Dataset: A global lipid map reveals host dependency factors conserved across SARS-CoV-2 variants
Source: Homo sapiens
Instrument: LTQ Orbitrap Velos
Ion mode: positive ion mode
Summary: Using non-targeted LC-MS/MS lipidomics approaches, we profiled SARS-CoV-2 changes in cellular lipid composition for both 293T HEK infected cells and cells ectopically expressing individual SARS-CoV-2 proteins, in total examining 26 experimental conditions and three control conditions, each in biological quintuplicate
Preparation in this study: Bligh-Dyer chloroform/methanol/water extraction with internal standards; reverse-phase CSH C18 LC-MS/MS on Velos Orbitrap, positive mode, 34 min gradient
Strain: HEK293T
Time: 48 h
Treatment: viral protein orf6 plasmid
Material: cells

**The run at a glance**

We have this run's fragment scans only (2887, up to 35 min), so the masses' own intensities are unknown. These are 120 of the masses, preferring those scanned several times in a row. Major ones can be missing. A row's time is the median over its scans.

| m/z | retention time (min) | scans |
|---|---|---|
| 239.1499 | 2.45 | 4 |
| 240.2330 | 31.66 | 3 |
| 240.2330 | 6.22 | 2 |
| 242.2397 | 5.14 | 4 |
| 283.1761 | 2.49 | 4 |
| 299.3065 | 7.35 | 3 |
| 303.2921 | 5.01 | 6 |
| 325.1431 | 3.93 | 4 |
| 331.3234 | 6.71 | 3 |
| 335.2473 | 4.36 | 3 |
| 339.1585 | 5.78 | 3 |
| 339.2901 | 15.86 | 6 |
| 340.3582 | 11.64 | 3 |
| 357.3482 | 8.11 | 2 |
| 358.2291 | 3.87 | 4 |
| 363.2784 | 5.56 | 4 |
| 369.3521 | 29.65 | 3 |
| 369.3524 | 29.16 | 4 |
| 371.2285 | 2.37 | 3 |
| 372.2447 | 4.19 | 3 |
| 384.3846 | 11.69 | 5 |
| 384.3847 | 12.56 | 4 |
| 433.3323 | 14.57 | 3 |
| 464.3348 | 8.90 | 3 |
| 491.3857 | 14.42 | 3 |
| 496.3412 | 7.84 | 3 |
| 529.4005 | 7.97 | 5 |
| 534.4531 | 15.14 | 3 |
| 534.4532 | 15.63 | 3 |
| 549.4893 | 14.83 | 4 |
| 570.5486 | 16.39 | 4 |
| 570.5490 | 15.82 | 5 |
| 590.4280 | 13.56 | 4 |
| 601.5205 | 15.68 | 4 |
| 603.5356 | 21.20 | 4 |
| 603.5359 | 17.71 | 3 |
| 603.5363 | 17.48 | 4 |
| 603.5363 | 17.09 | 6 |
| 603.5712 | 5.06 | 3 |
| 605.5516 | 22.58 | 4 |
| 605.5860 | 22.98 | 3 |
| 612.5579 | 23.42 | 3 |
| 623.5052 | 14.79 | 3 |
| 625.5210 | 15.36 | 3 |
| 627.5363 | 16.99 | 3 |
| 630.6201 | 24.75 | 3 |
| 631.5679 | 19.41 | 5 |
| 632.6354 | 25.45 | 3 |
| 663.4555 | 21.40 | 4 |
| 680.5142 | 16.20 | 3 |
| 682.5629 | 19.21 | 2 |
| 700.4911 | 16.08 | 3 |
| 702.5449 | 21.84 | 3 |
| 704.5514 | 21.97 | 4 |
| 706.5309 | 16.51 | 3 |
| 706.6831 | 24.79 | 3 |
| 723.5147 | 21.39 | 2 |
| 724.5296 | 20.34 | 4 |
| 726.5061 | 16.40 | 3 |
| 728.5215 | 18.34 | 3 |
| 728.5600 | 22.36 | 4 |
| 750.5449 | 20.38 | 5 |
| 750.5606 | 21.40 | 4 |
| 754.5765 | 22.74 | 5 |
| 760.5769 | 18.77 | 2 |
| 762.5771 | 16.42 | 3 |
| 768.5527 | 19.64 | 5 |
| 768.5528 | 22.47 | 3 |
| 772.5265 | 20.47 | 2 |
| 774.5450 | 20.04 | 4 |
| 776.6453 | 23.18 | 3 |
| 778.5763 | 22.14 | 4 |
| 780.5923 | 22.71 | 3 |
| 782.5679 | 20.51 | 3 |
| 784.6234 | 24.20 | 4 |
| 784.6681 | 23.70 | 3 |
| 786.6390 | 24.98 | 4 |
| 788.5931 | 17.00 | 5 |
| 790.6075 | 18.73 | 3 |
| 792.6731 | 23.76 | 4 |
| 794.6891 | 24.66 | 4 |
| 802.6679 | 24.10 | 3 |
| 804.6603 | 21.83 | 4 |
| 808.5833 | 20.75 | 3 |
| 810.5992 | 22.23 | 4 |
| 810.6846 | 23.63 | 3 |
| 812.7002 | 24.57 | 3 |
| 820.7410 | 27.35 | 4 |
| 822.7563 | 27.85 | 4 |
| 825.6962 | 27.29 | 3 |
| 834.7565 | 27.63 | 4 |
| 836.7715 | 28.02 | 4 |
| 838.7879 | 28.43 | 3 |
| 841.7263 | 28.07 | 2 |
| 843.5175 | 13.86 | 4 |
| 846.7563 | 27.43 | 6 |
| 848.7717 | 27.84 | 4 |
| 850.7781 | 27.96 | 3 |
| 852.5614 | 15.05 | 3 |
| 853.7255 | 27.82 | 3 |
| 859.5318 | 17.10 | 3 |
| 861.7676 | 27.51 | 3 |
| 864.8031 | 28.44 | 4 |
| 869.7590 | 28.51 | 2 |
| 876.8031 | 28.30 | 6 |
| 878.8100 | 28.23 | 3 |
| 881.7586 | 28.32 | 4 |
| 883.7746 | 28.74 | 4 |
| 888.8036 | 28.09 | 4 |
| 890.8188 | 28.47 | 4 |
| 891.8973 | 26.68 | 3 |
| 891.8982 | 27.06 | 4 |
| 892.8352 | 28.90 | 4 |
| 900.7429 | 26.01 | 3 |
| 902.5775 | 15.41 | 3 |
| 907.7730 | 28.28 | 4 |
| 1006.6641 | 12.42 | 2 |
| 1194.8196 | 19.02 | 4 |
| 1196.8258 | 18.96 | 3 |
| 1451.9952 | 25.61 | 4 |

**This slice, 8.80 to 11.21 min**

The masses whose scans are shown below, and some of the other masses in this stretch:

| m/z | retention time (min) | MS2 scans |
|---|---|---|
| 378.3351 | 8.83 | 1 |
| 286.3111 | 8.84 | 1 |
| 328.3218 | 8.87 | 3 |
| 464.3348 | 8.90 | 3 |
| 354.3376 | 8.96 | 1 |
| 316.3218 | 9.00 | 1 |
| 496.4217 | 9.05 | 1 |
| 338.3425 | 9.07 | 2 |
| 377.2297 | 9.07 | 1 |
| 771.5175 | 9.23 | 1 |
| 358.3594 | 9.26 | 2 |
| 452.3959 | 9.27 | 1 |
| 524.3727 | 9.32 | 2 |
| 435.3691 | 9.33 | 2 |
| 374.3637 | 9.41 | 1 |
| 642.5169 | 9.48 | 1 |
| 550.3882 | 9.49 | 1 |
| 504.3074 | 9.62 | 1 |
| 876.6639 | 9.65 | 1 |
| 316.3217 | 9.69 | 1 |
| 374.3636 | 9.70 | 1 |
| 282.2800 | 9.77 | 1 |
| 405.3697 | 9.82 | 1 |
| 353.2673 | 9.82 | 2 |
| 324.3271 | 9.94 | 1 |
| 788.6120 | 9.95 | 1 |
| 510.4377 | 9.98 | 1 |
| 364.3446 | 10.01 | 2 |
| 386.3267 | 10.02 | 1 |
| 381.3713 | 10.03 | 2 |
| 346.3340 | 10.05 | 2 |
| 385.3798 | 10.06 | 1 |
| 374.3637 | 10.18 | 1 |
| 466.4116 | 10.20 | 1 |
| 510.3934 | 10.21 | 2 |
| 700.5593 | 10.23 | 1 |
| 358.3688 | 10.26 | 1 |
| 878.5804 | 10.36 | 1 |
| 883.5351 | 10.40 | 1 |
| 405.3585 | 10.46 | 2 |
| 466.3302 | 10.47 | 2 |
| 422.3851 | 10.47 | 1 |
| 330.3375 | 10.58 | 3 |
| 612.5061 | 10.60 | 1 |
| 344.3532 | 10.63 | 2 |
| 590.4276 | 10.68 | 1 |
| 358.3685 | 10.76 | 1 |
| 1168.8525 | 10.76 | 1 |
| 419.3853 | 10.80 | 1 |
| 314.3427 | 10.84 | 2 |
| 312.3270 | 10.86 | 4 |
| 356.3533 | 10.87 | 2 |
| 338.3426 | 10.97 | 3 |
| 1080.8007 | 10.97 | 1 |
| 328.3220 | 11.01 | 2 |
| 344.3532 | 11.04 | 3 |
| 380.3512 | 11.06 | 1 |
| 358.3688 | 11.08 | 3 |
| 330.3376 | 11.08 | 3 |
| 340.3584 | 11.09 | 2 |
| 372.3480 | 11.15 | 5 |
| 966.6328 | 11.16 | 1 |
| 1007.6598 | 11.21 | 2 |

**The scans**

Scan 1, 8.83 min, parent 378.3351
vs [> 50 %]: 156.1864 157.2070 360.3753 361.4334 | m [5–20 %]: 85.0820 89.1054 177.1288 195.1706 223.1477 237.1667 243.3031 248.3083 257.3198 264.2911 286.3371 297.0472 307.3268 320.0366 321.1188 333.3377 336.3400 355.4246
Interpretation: The ion is C22H45NNaO2+. This ion alone may not settle the call. Much of the strong signal is not assigned to this ion.

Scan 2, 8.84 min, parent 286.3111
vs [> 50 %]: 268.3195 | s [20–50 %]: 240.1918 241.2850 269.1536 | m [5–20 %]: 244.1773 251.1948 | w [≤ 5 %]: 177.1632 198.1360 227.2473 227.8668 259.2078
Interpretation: Best ion formula, uncertain: C18H40NO+. Much of the strong signal is not assigned to this ion.

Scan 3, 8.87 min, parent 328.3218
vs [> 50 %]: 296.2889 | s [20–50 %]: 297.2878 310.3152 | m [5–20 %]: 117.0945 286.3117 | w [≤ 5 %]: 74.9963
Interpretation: Best ion formula, uncertain: C20H42NO2+. This scan alone may not settle the call. Much of the strong signal is not assigned to this ion.

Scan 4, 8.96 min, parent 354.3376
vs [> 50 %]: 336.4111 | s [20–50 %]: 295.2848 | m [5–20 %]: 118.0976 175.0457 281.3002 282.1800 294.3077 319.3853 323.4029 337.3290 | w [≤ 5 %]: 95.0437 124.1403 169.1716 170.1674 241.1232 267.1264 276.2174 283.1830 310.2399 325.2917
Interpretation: Best ion formula, uncertain: C22H44NO2+. This scan alone may not settle the call. Much of the strong signal is not assigned to this ion.

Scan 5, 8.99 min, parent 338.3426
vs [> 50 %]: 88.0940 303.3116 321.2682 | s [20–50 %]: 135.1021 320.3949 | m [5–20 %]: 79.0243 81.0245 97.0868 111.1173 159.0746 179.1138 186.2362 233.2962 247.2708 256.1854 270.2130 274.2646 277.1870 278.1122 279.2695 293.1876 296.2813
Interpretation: Best ion formula, uncertain: C22H44NO+. This scan alone may not settle the call. Much of the strong signal is not assigned to this ion.

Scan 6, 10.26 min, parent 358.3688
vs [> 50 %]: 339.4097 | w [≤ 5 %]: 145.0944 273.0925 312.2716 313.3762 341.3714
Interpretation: Best ion formula, uncertain: C22H48NO2+.

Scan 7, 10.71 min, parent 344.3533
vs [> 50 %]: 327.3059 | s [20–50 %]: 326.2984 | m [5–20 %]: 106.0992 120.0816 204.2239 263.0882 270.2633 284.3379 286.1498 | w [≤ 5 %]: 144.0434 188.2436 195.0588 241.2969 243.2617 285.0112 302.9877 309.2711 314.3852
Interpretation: Best ion formula, uncertain: C21H46NO2+. Much of the strong signal is not assigned to this ion.

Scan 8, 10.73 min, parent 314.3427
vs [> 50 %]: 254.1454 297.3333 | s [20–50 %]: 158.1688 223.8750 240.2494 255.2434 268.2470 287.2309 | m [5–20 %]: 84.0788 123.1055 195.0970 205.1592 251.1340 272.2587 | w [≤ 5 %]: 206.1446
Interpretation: Best ion formula, uncertain: C20H44NO+. This scan alone may not settle the call. Much of the strong signal is not assigned to this ion.

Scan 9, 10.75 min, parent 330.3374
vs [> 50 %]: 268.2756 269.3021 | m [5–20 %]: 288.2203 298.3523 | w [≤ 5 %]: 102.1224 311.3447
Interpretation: The ion is C20H44NO2+.

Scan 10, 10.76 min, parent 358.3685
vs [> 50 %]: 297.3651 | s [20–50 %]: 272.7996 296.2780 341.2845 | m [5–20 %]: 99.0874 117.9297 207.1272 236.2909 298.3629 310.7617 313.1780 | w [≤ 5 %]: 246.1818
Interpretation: Best ion formula, uncertain: C22H48NO2+.

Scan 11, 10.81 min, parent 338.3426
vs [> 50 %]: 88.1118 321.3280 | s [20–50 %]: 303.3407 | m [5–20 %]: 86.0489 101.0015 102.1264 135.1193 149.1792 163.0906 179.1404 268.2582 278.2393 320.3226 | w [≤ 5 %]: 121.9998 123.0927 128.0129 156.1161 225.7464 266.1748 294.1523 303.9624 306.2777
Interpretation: Best ion formula, uncertain: C22H44NO+. This scan alone may not settle the call. Much of the strong signal is not assigned to this ion.

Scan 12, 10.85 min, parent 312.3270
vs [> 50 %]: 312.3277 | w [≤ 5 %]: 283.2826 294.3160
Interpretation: Best ion formula, uncertain: C20H42NO+. This scan alone may not settle the call.
Peak assignments: m/z 294.3160 C20H40N+ loss of H2O; m/z 312.3277 C20H42NO+ precursor

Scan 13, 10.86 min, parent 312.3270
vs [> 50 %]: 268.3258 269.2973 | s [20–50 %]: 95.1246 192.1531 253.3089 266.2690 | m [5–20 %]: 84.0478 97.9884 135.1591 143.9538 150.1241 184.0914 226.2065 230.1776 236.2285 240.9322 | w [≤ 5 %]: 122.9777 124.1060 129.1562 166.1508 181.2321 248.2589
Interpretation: Best ion formula, uncertain: C20H42NO+. This scan alone may not settle the call. Much of the strong signal is not assigned to this ion.

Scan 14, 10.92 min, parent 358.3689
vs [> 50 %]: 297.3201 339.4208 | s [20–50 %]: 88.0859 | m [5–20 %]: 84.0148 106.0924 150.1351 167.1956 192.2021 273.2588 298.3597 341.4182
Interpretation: Best ion formula, uncertain: C22H48NO2+. Much of the strong signal is not assigned to this ion.

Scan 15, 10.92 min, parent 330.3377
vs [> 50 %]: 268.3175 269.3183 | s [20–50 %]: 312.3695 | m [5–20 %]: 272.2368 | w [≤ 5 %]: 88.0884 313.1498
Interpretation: Best ion formula, uncertain: C20H44NO2+. Much of the strong signal is not assigned to this ion.

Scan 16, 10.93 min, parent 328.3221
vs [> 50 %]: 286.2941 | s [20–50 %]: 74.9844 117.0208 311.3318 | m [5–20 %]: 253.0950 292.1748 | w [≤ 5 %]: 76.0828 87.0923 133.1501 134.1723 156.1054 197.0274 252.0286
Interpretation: Best ion formula, uncertain: C20H42NO2+. Much of the strong signal is not assigned to this ion.

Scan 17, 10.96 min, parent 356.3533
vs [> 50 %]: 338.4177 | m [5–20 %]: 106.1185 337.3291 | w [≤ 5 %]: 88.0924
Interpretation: The ion is C22H46NO2+. Much of the strong signal is not assigned to this ion.

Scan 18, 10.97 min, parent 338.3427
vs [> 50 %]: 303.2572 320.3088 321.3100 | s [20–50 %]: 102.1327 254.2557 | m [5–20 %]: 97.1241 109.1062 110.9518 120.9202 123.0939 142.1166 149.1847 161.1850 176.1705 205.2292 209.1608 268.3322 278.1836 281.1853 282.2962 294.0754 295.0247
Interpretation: Best ion formula, uncertain: C22H44NO+. This scan alone may not settle the call. Much of the strong signal is not assigned to this ion.

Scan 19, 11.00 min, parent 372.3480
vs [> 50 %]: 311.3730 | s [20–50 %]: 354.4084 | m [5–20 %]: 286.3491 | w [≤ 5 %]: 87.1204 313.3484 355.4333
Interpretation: Best ion formula, uncertain: C22H46NO3+. Much of the strong signal is not assigned to this ion.

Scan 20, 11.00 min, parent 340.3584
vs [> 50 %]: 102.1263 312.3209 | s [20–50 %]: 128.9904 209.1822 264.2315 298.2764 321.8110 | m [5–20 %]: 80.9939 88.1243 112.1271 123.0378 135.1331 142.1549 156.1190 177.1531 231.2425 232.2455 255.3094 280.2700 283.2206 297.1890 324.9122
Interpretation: Best ion formula, uncertain: C22H46NO+. This ion alone may not settle the call. Much of the strong signal is not assigned to this ion.

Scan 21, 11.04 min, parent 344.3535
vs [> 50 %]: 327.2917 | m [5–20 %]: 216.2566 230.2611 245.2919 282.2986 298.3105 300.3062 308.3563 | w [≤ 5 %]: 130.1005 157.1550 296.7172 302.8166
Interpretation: Best ion formula, uncertain: C21H46NO2+. This scan alone may not settle the call. Much of the strong signal is not assigned to this ion.

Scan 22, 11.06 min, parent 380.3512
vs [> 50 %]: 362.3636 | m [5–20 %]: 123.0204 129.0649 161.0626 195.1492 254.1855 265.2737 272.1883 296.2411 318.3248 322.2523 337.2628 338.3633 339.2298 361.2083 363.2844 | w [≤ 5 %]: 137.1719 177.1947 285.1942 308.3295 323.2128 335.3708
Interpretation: Best ion formula, uncertain: C22H47NNaO2+. This ion alone may not settle the call. Much of the strong signal is not assigned to this ion.

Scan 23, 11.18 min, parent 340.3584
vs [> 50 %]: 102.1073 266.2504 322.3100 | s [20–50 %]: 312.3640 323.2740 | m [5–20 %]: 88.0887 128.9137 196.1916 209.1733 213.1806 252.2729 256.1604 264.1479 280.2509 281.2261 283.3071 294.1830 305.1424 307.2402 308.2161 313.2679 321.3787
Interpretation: Neutral losses: CO to 312.3640.

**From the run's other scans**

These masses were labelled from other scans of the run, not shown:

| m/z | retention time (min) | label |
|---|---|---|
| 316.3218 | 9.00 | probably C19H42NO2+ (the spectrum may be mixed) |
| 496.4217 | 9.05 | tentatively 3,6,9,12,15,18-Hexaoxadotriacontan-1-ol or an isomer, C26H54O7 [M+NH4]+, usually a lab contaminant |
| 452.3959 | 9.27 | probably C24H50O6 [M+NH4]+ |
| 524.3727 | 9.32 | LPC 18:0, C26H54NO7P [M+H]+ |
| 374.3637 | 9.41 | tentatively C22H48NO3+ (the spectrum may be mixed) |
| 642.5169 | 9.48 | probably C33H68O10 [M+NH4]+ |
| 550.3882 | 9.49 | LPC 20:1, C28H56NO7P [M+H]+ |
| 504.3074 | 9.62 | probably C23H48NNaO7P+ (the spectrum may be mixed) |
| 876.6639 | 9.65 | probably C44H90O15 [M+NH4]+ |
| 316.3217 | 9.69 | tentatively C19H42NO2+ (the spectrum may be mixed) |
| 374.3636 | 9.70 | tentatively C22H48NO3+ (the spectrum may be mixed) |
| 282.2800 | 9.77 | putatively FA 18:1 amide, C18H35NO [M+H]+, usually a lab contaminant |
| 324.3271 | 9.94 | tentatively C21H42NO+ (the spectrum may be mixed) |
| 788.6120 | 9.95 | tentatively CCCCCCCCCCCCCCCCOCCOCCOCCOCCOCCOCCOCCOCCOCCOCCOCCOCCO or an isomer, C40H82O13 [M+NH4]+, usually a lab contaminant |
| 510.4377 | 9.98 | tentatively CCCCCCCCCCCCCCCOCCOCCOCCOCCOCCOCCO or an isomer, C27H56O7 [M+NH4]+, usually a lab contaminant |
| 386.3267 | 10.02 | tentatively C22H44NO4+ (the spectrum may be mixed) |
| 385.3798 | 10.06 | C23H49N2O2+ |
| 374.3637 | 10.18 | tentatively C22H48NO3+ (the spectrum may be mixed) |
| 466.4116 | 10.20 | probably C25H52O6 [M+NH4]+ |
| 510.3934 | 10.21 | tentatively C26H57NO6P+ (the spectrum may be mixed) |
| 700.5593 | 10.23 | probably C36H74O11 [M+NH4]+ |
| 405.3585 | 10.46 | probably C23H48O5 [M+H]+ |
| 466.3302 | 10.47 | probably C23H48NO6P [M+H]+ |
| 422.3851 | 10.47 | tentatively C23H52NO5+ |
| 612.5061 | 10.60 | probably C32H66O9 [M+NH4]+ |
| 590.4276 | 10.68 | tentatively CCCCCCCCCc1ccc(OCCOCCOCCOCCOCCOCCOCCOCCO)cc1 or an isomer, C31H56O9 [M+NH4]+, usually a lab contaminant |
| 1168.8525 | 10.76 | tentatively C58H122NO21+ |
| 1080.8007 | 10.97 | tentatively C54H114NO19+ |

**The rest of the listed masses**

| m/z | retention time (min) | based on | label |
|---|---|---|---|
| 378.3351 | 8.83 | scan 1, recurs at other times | probably C22H45NNaO2+ (the spectrum may be mixed) (perhaps background, or a peak's tail) |
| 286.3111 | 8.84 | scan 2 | tentatively C18H40NO+ (the spectrum may be mixed) |
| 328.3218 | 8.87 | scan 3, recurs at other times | tentatively C20H42NO2+ (the spectrum may be mixed) (perhaps background, or a peak's tail) |
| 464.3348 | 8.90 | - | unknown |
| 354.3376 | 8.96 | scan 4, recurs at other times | tentatively C22H44NO2+ (the spectrum may be mixed) (perhaps background, or a peak's tail) |
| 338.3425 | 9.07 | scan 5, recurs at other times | tentatively C22H44NO+ (the spectrum may be mixed) (perhaps background, or a peak's tail) |
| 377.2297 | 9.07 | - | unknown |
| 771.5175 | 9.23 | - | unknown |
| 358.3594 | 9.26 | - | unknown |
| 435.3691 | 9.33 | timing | probably [M+H]+ of the molecule that gives 452.3959 (C24H50O6) |
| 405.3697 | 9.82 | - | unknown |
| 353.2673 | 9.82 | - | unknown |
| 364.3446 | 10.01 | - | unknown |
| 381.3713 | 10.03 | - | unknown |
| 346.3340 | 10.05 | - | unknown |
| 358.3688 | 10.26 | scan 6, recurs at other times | tentatively C22H48NO2+ (perhaps background, or a peak's tail) |
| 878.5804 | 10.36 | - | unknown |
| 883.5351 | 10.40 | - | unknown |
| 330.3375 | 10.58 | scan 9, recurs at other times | probably C20H44NO2+ (perhaps background, or a peak's tail) |
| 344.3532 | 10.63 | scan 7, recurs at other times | tentatively C21H46NO2+ (the spectrum may be mixed) (perhaps background, or a peak's tail) |
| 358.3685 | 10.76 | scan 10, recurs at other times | tentatively C22H48NO2+ (perhaps background, or a peak's tail) |
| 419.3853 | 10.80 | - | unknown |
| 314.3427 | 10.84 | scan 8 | tentatively C20H44NO+ (the spectrum may be mixed) |
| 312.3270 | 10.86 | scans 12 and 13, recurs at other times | tentatively C20H42NO+ (perhaps background, or a peak's tail) |
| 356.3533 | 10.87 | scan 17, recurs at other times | probably C22H46NO2+ (the spectrum may be mixed) (perhaps background, or a peak's tail) |
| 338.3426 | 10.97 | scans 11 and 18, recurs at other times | tentatively C22H44NO+ (the spectrum may be mixed) (perhaps background, or a peak's tail) |
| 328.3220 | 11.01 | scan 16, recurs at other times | tentatively C20H42NO2+ (the spectrum may be mixed) (perhaps background, or a peak's tail) |
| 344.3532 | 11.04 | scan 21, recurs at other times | tentatively C21H46NO2+ (the spectrum may be mixed) (perhaps background, or a peak's tail) |
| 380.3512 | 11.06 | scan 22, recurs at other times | tentatively C22H47NNaO2+ (the spectrum may be mixed) (perhaps background, or a peak's tail) |
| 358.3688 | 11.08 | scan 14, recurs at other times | tentatively C22H48NO2+ (the spectrum may be mixed) (perhaps background, or a peak's tail) |
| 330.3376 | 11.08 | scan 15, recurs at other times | tentatively C20H44NO2+ (the spectrum may be mixed) (perhaps background, or a peak's tail) |
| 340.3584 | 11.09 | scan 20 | tentatively C22H46NO+ (the spectrum may be mixed) |
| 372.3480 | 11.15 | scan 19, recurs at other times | tentatively C22H46NO3+ (the spectrum may be mixed) (perhaps background, or a peak's tail) |
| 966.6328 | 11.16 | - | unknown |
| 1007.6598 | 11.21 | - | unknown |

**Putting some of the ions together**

- At 9.27 min, 2 masses probably come from one molecule, C24H50O6: 452.3959 [M+NH4]+ and 435.3691 [M+H]+.